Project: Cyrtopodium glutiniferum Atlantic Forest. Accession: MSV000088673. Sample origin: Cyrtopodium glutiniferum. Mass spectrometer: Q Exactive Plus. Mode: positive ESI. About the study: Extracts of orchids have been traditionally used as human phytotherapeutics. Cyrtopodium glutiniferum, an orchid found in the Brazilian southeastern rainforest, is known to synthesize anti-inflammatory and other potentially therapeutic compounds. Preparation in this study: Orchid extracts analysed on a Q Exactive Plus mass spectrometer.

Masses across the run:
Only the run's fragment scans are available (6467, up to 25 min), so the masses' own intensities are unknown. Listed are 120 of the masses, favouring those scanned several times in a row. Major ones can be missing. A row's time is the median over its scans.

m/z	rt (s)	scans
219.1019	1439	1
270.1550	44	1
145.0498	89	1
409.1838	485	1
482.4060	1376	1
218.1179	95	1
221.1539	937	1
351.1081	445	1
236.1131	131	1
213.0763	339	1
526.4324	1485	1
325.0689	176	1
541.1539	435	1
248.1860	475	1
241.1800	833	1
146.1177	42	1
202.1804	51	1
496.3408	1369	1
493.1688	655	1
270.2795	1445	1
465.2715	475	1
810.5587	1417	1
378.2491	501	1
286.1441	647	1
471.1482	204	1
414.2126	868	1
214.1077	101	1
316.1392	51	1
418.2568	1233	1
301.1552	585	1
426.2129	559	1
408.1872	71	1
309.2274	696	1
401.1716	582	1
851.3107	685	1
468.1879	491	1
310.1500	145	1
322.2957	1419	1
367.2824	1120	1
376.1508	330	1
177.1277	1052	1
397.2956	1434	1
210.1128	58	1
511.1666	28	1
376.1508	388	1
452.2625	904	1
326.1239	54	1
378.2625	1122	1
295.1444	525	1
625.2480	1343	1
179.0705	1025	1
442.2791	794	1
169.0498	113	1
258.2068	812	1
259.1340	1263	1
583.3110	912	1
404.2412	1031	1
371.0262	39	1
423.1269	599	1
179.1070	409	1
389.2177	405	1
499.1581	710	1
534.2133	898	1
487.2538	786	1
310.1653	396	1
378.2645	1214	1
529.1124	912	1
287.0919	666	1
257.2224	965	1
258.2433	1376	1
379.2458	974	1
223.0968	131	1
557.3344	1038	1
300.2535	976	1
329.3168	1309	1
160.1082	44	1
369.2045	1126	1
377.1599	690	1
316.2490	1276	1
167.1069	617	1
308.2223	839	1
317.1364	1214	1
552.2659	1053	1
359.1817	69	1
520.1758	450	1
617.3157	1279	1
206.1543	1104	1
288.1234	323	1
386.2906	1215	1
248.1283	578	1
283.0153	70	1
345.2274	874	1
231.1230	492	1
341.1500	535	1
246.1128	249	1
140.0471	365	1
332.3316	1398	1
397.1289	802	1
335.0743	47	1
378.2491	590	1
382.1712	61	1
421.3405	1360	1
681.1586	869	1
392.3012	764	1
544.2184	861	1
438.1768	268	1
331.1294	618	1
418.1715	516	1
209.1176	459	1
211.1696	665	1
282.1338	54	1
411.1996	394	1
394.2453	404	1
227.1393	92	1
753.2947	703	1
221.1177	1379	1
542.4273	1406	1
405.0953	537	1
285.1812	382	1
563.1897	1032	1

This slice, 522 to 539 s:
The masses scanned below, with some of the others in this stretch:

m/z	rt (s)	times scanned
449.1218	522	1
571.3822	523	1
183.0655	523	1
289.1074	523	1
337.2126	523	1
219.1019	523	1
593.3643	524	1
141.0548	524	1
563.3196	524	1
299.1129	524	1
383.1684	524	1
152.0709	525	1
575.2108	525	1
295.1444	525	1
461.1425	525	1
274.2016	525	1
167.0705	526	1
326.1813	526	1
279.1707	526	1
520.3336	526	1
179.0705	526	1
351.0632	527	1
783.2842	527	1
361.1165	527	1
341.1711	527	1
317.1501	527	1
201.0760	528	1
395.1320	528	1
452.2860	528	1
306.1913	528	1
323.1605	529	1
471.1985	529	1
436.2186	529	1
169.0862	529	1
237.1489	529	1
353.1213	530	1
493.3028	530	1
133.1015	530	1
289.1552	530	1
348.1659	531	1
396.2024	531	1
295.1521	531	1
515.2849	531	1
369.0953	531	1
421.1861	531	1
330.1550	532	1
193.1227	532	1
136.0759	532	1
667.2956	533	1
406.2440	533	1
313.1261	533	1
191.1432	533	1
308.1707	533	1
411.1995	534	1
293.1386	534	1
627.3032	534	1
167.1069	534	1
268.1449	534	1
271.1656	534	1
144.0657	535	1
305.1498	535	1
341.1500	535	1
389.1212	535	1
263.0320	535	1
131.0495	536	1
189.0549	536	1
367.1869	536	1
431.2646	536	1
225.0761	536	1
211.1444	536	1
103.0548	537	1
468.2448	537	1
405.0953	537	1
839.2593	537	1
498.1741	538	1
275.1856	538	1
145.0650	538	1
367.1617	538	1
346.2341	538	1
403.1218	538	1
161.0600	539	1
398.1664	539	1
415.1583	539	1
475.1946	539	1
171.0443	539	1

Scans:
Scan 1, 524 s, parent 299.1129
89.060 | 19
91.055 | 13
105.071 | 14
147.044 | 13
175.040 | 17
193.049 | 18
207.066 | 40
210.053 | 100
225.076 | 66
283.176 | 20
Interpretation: Ion C14H19O7+, likely [M+H]+ of C14H18O7; structure open.
Chance of each structure for C14H18O7 [M+H]+: COc1cc(C=CC(=O)O)cc(OC)c1OCC(O)CO (in silico), p=5%; COc1cc(C=CC(=O)O)cc(OC)c1OC(CO)CO (in silico), p=5%; not listed, p=90%
Annotated peaks: 89.060 C4H9O2+; 91.055 C7H7+; 105.071 C8H9+; 147.044 C9H7O2+; 207.066 C11H11O4+; 210.053 C10H10O5+•; 225.076 C11H13O5+

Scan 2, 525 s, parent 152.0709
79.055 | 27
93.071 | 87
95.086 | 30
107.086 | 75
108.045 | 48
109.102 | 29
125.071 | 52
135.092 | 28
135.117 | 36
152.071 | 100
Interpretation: The ion is C8H10NO2+.
Annotated peaks: 79.055 C6H7+; 93.071 C7H9+; 108.045 C6H6NO+; 152.071 C8H10NO2+ (precursor)

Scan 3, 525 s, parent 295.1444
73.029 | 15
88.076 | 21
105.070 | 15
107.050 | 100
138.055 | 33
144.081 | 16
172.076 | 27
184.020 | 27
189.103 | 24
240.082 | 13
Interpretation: Formula candidates: C18H19N2O2+, score 0.57. Top candidate: [M+H]+ of C18H18N2O2. If C18H19N2O2+: peaks explained: 189.103 C11H13N2O+, 172.076 C11H10NO+, 144.081 C10H10N+, 138.055 C7H8NO2+, 107.050 C7H7O+, 105.070 C8H9+, 88.076 C4H10NO+, 73.029 C3H5O2+.

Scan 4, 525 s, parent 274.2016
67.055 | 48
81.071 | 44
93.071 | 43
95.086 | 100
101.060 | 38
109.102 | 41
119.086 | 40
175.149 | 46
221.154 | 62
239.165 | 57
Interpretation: Ion C14H28NO4+, likely [M+NH4]+ of C14H24O4; structure open.
Annotated peaks: 67.055 C5H7+; 81.071 C6H9+; 93.071 C7H9+; 95.086 C7H11+; 101.060 C5H9O2+; 109.102 C8H13+; 119.086 C9H11+; 175.149 C13H19+; 221.154 C14H21O2+; 239.165 C14H23O3+

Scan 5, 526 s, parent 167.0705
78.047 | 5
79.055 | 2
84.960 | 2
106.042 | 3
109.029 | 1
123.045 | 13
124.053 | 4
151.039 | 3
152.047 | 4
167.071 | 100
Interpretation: The ion is C9H11O3+.
Annotated peaks: 78.047 C6H6+•; 79.055 C6H7+; 106.042 C7H6O+•; 109.029 C6H5O2+; 123.045 C7H7O2+; 124.053 C7H8O2+•; 151.039 C8H7O3+; 152.047 C8H8O3+•; 167.071 C9H11O3+ (precursor)

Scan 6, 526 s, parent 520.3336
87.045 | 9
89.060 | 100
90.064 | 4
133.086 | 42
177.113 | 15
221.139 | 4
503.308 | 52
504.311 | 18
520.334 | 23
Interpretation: Formula C22H46O12, ion [M+NH4]+. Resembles undecaethylene glycol (C(COCCOCCOCCOCCO)OCCOCCOCCOCCOCCOCCO) but not peak for peak; possibly an isomer. Class: Organic oxygen compounds / Organooxygen compounds.
Annotated peaks: 87.045 C4H7O2+; 89.060 C4H9O2+; 133.086 C6H13O3+; 177.113 C8H17O4+; 221.139 C10H21O5+; 503.308 C22H47O12+; 520.334 C22H50NO12+ (precursor)

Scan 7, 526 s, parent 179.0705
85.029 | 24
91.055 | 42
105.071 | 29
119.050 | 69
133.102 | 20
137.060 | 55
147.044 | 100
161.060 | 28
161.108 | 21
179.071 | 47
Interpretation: The ion is C10H11O3+.
Chance of each structure for C10H10O3 [M+H]+: Methyl 4-hydroxycinnamate, COC(=O)C=Cc1ccc(O)cc1, p=25%; Coniferyl aldehyde, COc1cc(C=CC=O)ccc1O, p=8%; not listed, p=67%
Annotated peaks: 85.029 C4H5O2+; 91.055 C7H7+; 105.071 C8H9+; 119.050 C8H7O+; 137.060 C8H9O2+; 147.044 C9H7O2+; 161.060 C10H9O2+; 179.071 C10H11O3+ (precursor)

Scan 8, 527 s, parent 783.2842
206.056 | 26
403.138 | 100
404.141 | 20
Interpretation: The ion is C38H48NaO16+.
Annotated peaks: 206.056 C9H11NaO4+•; 403.138 C19H24NaO8+

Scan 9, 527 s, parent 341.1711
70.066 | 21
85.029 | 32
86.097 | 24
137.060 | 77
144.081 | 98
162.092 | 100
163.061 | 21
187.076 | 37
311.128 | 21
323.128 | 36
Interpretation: Ion C16H25N2O6+, likely [M+NH4]+ of C16H21NO6; structure open.
Chance of each structure for C16H21NO6 [M+NH4]+: OCC1OC(OCCc2c[nH]c3ccccc23)C(O)C(O)C1O, p=10%; OCCc1cn(C2OC(CO)C(O)C(O)C2O)c2ccccc12 (in silico), p=3%; not listed, p=87%
Annotated peaks: 70.066 C4H8N+; 85.029 C4H5O2+; 86.097 C5H12N+; 137.060 C8H9O2+; 144.081 C10H10N+; 162.092 C10H12NO+; 163.061 C6H11O5+; 187.076 C12H11O2+

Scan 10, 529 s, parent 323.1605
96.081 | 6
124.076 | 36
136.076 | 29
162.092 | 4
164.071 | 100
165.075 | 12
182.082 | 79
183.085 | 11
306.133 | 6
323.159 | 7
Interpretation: Best ion formula, uncertain: C16H23N2O5+.
Annotated peaks: 96.081 C6H10N+; 124.076 C7H10NO+; 136.076 C8H10NO+; 162.092 C10H12NO+; 164.071 C9H10NO2+; 182.082 C9H12NO3+; 323.159 C16H23N2O5+ (precursor)

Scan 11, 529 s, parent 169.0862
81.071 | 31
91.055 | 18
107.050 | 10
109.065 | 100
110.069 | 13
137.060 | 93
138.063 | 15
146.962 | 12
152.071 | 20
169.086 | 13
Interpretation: The ion is C9H13O3+.
Annotated peaks: 81.071 C6H9+; 91.055 C7H7+; 107.050 C7H7O+; 109.065 C7H9O+; 137.060 C8H9O2+; 169.086 C9H13O3+ (precursor)

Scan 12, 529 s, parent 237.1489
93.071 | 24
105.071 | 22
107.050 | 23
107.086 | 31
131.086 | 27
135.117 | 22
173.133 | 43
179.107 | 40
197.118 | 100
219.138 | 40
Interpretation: Ion C14H21O3+, likely [M+H]+ of C14H20O3; structure open.
Annotated peaks: 93.071 C7H9+; 105.071 C8H9+; 107.050 C7H7O+; 107.086 C8H11+; 131.086 C10H11+; 135.117 C10H15+; 173.133 C13H17+; 179.107 C11H15O2+; 197.118 C11H17O3+; 219.138 C14H19O2+

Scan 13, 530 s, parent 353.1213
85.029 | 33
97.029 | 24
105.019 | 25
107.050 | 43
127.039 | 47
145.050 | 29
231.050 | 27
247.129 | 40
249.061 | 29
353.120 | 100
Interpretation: Fragments with one fitting formula: 127.039 C6H7O3+, 107.050 C7H7O+, 105.019 C3H5O4+, 97.029 C5H5O2+, 85.029 C4H5O2+.

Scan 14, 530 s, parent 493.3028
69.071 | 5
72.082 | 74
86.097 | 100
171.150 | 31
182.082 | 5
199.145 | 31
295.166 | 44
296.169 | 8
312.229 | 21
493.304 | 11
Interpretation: Ion C25H41N4O6+, likely [M+H]+ of C25H40N4O6; structure open. Likely class: Polypeptides.
Chance of each structure for C25H40N4O6 [M+H]+: CCC(C)C(NC(=O)C(NC(=O)C(N)C(C)C)C(C)C)C(=O)NC(Cc1ccc(O)cc1)C(=O)O (in silico), p=13%; CC(C)CC(NC(=O)C(NC(=O)C(N)C(C)C)C(C)C)C(=O)NC(Cc1ccc(O)cc1)C(=O)O (in silico), p=4%; not listed, p=83%
Annotated peaks: 69.071 C5H9+; 72.082 C4H10N+; 86.097 C5H12N+; 171.150 C9H19N2O+; 182.082 C9H12NO3+; 199.145 C10H19N2O2+; 295.166 C15H23N2O4+; 312.229 C16H30N3O3+; 493.304 C25H41N4O6+ (precursor)

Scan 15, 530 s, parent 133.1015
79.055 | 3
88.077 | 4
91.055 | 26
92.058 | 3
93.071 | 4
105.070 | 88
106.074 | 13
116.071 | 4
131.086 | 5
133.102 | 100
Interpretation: The ion is C10H13+.
Annotated peaks: 91.055 C7H7+; 93.071 C7H9+; 105.070 C8H9+; 133.102 C10H13+ (precursor)

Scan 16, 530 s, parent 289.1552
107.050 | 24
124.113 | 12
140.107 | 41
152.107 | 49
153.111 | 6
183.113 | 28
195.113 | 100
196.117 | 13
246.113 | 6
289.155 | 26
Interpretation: Ion C16H21N2O3+, likely [M+H]+ of C16H20N2O3; structure open.
Annotated peaks: 107.050 C7H7O+; 124.113 C8H14N+; 140.107 C8H14NO+; 152.107 C9H14NO+; 183.113 C9H15N2O2+; 195.113 C10H15N2O2+; 246.113 C14H16NO3+; 289.155 C16H21N2O3+ (precursor)

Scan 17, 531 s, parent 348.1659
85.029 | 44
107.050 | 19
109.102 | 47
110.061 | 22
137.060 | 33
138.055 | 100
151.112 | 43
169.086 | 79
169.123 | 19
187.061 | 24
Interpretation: The ion is C15H26NO8+.
Annotated peaks: 85.029 C4H5O2+; 107.050 C7H7O+; 109.102 C8H13+; 137.060 C8H9O2+; 151.112 C10H15O+; 169.086 C9H13O3+; 169.123 C10H17O2+; 187.061 C8H11O5+

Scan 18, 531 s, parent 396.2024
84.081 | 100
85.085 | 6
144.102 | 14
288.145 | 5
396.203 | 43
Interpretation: Best ion formula, uncertain: C20H30NO7+.
Annotated peaks: 84.081 C5H10N+; 144.102 C7H14NO2+; 288.145 C13H22NO6+; 396.203 C20H30NO7+ (precursor)

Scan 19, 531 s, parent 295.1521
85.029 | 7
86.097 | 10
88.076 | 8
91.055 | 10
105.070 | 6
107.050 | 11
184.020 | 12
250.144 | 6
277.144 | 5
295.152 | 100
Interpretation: Fragments with one fitting formula: 105.070 C8H9+, 91.055 C7H7+, 88.076 C4H10NO+, 86.097 C5H12N+, 85.029 C4H5O2+. Possible markers: 91.055 (benzyl or tropylium), 86.097 (leucine or isoleucine immonium).

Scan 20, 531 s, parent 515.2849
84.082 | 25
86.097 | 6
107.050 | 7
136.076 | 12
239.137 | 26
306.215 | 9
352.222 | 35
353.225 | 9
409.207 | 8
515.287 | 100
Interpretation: Appears at about the same time as scan 14, and the two masses fit one molecule, C25H40N4O6, as [M+H]+ there and [M+Na]+ here. The ion is then C25H40N4NaO6+.
Annotated peaks: 84.082 C5H10N+; 86.097 C5H12N+; 107.050 C7H7O+; 136.076 C8H10NO+; 239.137 C10H20N2NaO3+; 352.222 C16H31N3NaO4+; 409.207 C17H30N4NaO6+; 515.287 C25H40N4NaO6+ (precursor)

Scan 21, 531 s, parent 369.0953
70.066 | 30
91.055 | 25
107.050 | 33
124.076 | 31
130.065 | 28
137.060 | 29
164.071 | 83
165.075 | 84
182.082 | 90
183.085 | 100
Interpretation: Fragments with one fitting formula: 124.076 C7H10NO+, 107.050 C7H7O+, 91.055 C7H7+. Possible markers: 91.055 (benzyl or tropylium).

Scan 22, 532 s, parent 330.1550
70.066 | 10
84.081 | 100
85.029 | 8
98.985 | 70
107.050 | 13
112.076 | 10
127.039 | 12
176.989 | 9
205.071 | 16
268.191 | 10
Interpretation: The ion is C15H24NO7+. Another ion of the same compound would help confirm this.
Annotated peaks: 70.066 C4H8N+; 84.081 C5H10N+; 85.029 C4H5O2+; 107.050 C7H7O+; 112.076 C6H10NO+; 127.039 C6H7O3+; 205.071 C8H13O6+

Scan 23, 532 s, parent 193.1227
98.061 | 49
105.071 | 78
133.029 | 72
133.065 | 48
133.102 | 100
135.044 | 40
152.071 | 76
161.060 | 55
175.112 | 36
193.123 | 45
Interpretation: The ion is C12H17O2+.
Chance of each structure: Senkyunolide A, CCCCC1OC(=O)C2=C1CCC=C2 as [M+H]+, p=14%; Jasmonic acid, CCC=CCC1C(=O)CCC1CC(=O)O as [M+H-H2O]+, p=5%; spiro[bicyclo[3.2.0]heptane-7,2'-cyclohexane]-1',6-dione, O=C1CCCCC12C(=O)C1CCCC12 as [M+H]+, p=4%; not listed, p=77%
Annotated peaks: 105.071 C8H9+; 133.065 C9H9O+; 133.102 C10H13+; 135.044 C8H7O2+; 175.112 C12H15O+; 193.123 C12H17O2+ (precursor)

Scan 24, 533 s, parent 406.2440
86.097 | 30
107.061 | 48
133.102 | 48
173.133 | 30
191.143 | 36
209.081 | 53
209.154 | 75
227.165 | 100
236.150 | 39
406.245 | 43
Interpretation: The ion is C19H36NO8+.
Annotated peaks: 133.102 C10H13+; 173.133 C13H17+; 191.143 C13H19O+; 209.081 C11H13O4+; 209.154 C13H21O2+; 227.165 C13H23O3+; 236.150 C10H22NO5+; 406.245 C19H36NO8+ (precursor)

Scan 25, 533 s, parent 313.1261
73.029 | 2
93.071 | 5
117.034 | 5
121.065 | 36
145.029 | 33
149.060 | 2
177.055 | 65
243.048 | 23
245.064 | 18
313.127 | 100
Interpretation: Ion C13H22NaO7+, likely [M+Na]+ of C13H22O7; structure open. Another ion of the same compound would help confirm this.
Annotated peaks: 93.071 C7H9+; 117.034 C8H5O+; 121.065 C8H9O+; 145.029 C9H5O2+; 177.055 C10H9O3+; 243.048 C8H12NaO7+; 245.064 C8H14NaO7+; 313.127 C13H22NaO7+ (precursor)

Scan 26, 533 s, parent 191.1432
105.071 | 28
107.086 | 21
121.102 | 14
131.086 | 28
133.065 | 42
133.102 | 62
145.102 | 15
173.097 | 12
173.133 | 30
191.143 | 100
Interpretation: The ion is C13H19O+.
Annotated peaks: 105.071 C8H9+; 107.086 C8H11+; 121.102 C9H13+; 131.086 C10H11+; 133.065 C9H9O+; 133.102 C10H13+; 145.102 C11H13+; 173.133 C13H17+; 191.143 C13H19O+ (precursor)

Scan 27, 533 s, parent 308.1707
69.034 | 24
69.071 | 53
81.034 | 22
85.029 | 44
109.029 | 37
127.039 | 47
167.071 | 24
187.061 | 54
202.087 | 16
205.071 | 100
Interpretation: Elutes with scan 25, and the two masses fit one molecule, C13H22O7, as [M+Na]+ there and [M+NH4]+ here. The ion is then C13H26NO7+.
Annotated peaks: 69.034 C4H5O+; 69.071 C5H9+; 81.034 C5H5O+; 85.029 C4H5O2+; 109.029 C6H5O2+; 127.039 C6H7O3+; 167.071 C9H11O3+; 205.071 C8H13O6+

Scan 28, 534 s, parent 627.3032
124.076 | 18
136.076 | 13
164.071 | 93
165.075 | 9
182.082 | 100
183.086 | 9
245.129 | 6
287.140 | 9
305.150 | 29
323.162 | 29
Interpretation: Fragments with one fitting formula: 136.076 C8H10NO+, 124.076 C7H10NO+. Formula candidates: C32H43N4O9+, score 0.10.

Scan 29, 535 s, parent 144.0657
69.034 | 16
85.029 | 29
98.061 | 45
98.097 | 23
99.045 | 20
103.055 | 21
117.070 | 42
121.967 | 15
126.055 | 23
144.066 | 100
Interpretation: The ion is C6H10NO3+.
Annotated peaks: 69.034 C4H5O+; 85.029 C4H5O2+; 98.061 C5H8NO+; 99.045 C5H7O2+; 126.055 C6H8NO2+; 144.066 C6H10NO3+ (precursor)

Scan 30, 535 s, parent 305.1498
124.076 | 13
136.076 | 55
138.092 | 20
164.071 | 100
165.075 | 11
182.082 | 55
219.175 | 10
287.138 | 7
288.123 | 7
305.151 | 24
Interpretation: The ion is C16H21N2O4+.
Annotated peaks: 124.076 C7H10NO+; 136.076 C8H10NO+; 138.092 C8H12NO+; 164.071 C9H10NO2+; 182.082 C9H12NO3+; 305.151 C16H21N2O4+ (precursor)

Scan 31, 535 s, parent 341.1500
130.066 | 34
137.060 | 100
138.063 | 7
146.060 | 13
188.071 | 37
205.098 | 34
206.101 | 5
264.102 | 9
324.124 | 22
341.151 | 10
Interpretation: C19H20N2O4, [M+H]+: COc1cc(CNC(Cc2c[nH]c3ccccc23)C(=O)O)ccc1O or an isomer (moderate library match).
Annotated peaks: 130.066 C9H8N+; 137.060 C8H9O2+; 146.060 C9H8NO+; 188.071 C11H10NO2+; 205.098 C11H13N2O2+; 341.151 C19H21N2O4+ (precursor)

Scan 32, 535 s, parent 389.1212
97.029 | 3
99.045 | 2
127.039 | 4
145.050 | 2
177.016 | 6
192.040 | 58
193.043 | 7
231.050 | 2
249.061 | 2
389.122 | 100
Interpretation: Ion C18H22NaO8+, likely [M+Na]+ of C18H22O8; structure open.
Chance of each structure for C18H22O8 [M+Na]+: COc1cc(C(O)C(CO)Oc2c(OC)cc(O)cc2OC)ccc1O, p=12%; COc1cc(C(O)COc2c(OC)cc(O)cc2OC)cc(OC)c1O (in silico), p=3%; not listed, p=85%
Annotated peaks: 97.029 C5H5O2+; 127.039 C6H7O3+; 145.050 C6H9O4+; 177.016 C7H6NaO4+; 192.040 C8H9NaO4+•; 389.122 C18H22NaO8+ (precursor)

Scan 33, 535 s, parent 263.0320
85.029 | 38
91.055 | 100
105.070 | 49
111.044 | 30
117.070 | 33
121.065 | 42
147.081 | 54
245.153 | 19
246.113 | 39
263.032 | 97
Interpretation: Best ion formula, uncertain: C11H12KO5+.
Annotated peaks: 85.029 C4H5O2+; 91.055 C7H7+; 105.070 C8H9+; 111.044 C6H7O2+; 117.070 C9H9+; 121.065 C8H9O+; 263.032 C11H12KO5+ (precursor)

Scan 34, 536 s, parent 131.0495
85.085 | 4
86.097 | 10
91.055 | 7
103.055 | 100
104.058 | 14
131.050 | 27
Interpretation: The ion is C9H7O+. May be an in-source fragment.
Annotated peaks: 103.055 C8H7+; 131.050 C9H7O+ (precursor)

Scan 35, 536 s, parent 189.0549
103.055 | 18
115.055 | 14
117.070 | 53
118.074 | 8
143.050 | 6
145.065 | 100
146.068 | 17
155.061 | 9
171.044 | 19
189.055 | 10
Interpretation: The ion is C11H9O3+.
Annotated peaks: 103.055 C8H7+; 115.055 C9H7+; 117.070 C9H9+; 143.050 C10H7O+; 145.065 C10H9O+; 171.044 C11H7O2+; 189.055 C11H9O3+ (precursor)

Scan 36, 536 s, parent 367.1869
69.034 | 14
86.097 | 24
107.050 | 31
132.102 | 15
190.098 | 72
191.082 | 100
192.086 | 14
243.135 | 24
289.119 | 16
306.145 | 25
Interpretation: Fragments with one fitting formula: 132.102 C6H14NO2+, 107.050 C7H7O+, 86.097 C5H12N+. Possible markers: 86.097 (leucine or isoleucine immonium).

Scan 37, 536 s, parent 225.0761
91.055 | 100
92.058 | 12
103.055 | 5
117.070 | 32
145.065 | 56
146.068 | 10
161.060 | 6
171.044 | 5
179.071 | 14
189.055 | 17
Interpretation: Ion C11H13O5+, likely [M+H]+ of C11H12O5; structure open.
Annotated peaks: 91.055 C7H7+; 103.055 C8H7+; 117.070 C9H9+; 145.065 C10H9O+; 161.060 C10H9O2+; 171.044 C11H7O2+; 179.071 C10H11O3+; 189.055 C11H9O3+

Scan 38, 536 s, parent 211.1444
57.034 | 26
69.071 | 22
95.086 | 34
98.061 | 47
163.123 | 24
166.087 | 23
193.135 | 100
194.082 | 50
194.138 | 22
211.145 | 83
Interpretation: Best ion formula, uncertain: C11H19N2O2+.
Annotated peaks: 57.034 C3H5O+; 69.071 C5H9+; 95.086 C7H11+; 98.061 C5H8NO+; 163.123 C10H15N2+; 166.087 C9H12NO2+; 193.135 C11H17N2O+; 211.145 C11H19N2O2+ (precursor)

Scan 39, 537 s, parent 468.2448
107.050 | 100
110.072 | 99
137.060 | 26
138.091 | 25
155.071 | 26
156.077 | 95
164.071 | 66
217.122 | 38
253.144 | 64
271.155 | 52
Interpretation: The ion is C20H38NO11+.
Annotated peaks: 107.050 C7H7O+; 137.060 C8H9O2+; 155.071 C8H11O3+; 164.071 C9H10NO2+; 217.122 C14H17O2+; 253.144 C14H21O4+; 271.155 C14H23O5+

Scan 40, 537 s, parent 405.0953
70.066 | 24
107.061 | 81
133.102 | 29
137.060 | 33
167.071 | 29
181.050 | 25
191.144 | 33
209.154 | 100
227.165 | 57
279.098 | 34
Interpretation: Elutes with scan 32, and together they fit one molecule, C18H22O8, as [M+Na]+ there and [M+K]+ here. From this scan alone: Fragments with one fitting formula: 133.102 C10H13+, 107.061 C6H7N2+.

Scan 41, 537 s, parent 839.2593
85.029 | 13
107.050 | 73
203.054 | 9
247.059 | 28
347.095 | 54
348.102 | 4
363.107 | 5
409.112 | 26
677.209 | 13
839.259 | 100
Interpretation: Ion C36H48NaO21+, likely [M+Na]+ of C36H48O21; structure open. Likely class: Organooxygen compounds.
Annotated peaks: 85.029 C4H5O2+; 107.050 C7H7O+; 203.054 C6H12NaO6+; 247.059 C11H12NaO5+; 363.107 C16H20NaO8+; 409.112 C17H22NaO10+; 677.209 C30H38NaO16+; 839.259 C36H48NaO21+ (precursor)

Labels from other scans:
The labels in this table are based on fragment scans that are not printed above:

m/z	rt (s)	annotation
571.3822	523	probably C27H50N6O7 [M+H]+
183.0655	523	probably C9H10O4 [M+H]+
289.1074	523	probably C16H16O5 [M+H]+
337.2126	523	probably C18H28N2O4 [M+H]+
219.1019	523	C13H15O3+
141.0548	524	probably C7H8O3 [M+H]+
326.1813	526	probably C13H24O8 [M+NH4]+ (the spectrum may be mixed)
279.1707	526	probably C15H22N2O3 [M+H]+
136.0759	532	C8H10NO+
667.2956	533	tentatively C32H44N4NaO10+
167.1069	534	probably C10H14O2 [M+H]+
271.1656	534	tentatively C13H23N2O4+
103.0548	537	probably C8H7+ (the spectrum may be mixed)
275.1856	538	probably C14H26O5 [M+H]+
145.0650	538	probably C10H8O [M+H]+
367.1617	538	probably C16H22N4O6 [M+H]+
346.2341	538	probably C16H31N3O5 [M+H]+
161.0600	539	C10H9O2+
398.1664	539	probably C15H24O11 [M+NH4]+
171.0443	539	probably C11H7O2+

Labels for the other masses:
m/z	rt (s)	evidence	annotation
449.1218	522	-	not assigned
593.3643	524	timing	probably [M+Na]+ of the molecule that gives 571.3822 (C27H50N6O7)
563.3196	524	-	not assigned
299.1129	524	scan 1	probably C14H18O7 [M+H]+
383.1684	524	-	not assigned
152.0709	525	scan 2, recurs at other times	C8H10NO2+ (perhaps background, or a peak's tail)
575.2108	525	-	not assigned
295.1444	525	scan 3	not assigned
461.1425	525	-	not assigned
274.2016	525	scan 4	probably C14H24O4 [M+NH4]+
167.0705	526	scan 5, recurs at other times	C9H11O3+ (perhaps background, or a peak's tail)
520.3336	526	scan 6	tentatively undecaethylene glycol or an isomer, C22H46O12 [M+NH4]+, usually a lab contaminant
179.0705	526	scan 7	C10H11O3+
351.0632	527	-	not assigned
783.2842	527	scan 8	C38H48NaO16+
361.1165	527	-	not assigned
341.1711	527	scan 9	probably C16H21NO6 [M+NH4]+
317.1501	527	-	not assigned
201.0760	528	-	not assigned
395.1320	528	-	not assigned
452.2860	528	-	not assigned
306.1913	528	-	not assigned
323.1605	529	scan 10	tentatively C16H23N2O5+
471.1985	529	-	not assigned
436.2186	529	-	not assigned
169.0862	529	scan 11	C9H13O3+
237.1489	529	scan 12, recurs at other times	probably C14H20O3 [M+H]+ (perhaps background, or a peak's tail)
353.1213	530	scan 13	not assigned
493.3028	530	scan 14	probably C25H40N4O6 [M+H]+
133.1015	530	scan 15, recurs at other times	C10H13+ (perhaps background, or a peak's tail)
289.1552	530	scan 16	probably C16H20N2O3 [M+H]+
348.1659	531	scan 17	C15H26NO8+
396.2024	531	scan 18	tentatively C20H30NO7+
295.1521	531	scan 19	not assigned
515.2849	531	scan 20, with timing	probably [M+Na]+ of the molecule that gives 493.3028 (C25H40N4O6)
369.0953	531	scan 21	not assigned
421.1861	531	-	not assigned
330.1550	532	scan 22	probably C15H24NO7+
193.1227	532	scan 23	C12H17O2+
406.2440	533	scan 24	C19H36NO8+
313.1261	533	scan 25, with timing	probably [M+Na]+ of the molecule that gives 308.1707 (C13H22O7)
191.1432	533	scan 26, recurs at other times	C13H19O+ (perhaps background, or a peak's tail)
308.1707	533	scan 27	probably C13H22O7 [M+NH4]+
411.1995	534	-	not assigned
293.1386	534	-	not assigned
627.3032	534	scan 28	not assigned
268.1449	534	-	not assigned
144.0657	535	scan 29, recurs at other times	C6H10NO3+ (perhaps background, or a peak's tail)
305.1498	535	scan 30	C16H21N2O4+
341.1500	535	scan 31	tentatively COc1cc(CNC(Cc2c[nH]c3ccccc23)C(=O)O)ccc1O or an isomer, C19H20N2O4 [M+H]+
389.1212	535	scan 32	probably C18H22O8 [M+Na]+
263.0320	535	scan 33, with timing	probably [M+K]+ of the molecule that gives 225.0761 (C11H12O5)
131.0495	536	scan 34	C9H7O+
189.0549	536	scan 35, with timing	probably [M+H-2H2O]+ of the molecule that gives 225.0761 (C11H12O5)
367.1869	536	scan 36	not assigned
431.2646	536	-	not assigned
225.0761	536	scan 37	probably C11H12O5 [M+H]+
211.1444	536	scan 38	tentatively C11H19N2O2+
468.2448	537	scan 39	C20H38NO11+
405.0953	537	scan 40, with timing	probably [M+K]+ of the molecule that gives 389.1212 (C18H22O8)
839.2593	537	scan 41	probably C36H48O21 [M+Na]+
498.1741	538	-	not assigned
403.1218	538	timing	probably [M+Na]+ of the molecule that gives 398.1664 (C15H24O11)
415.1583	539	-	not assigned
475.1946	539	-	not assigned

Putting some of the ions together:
- At 523 s, 2 masses probably come from one molecule, C27H50N6O7: 571.3822 [M+H]+ and 593.3643 [M+Na]+.
- At 530 s, 2 masses probably come from one molecule, C25H40N4O6: 493.3028 [M+H]+ and 515.2849 [M+Na]+.
- At 533 s, 2 masses probably come from one molecule, C13H22O7: 308.1707 [M+NH4]+ and 313.1261 [M+Na]+.
- At 535 s, 2 masses probably come from one molecule, C18H22O8: 389.1212 [M+Na]+ and 405.0953 [M+K]+.
- At 536 s, 3 masses probably come from one molecule, C11H12O5: 225.0761 [M+H]+, 263.0320 [M+K]+ and 189.0549 [M+H-2H2O]+.
- At 539 s, 2 masses probably come from one molecule, C15H24O11: 398.1664 [M+NH4]+ and 403.1218 [M+Na]+.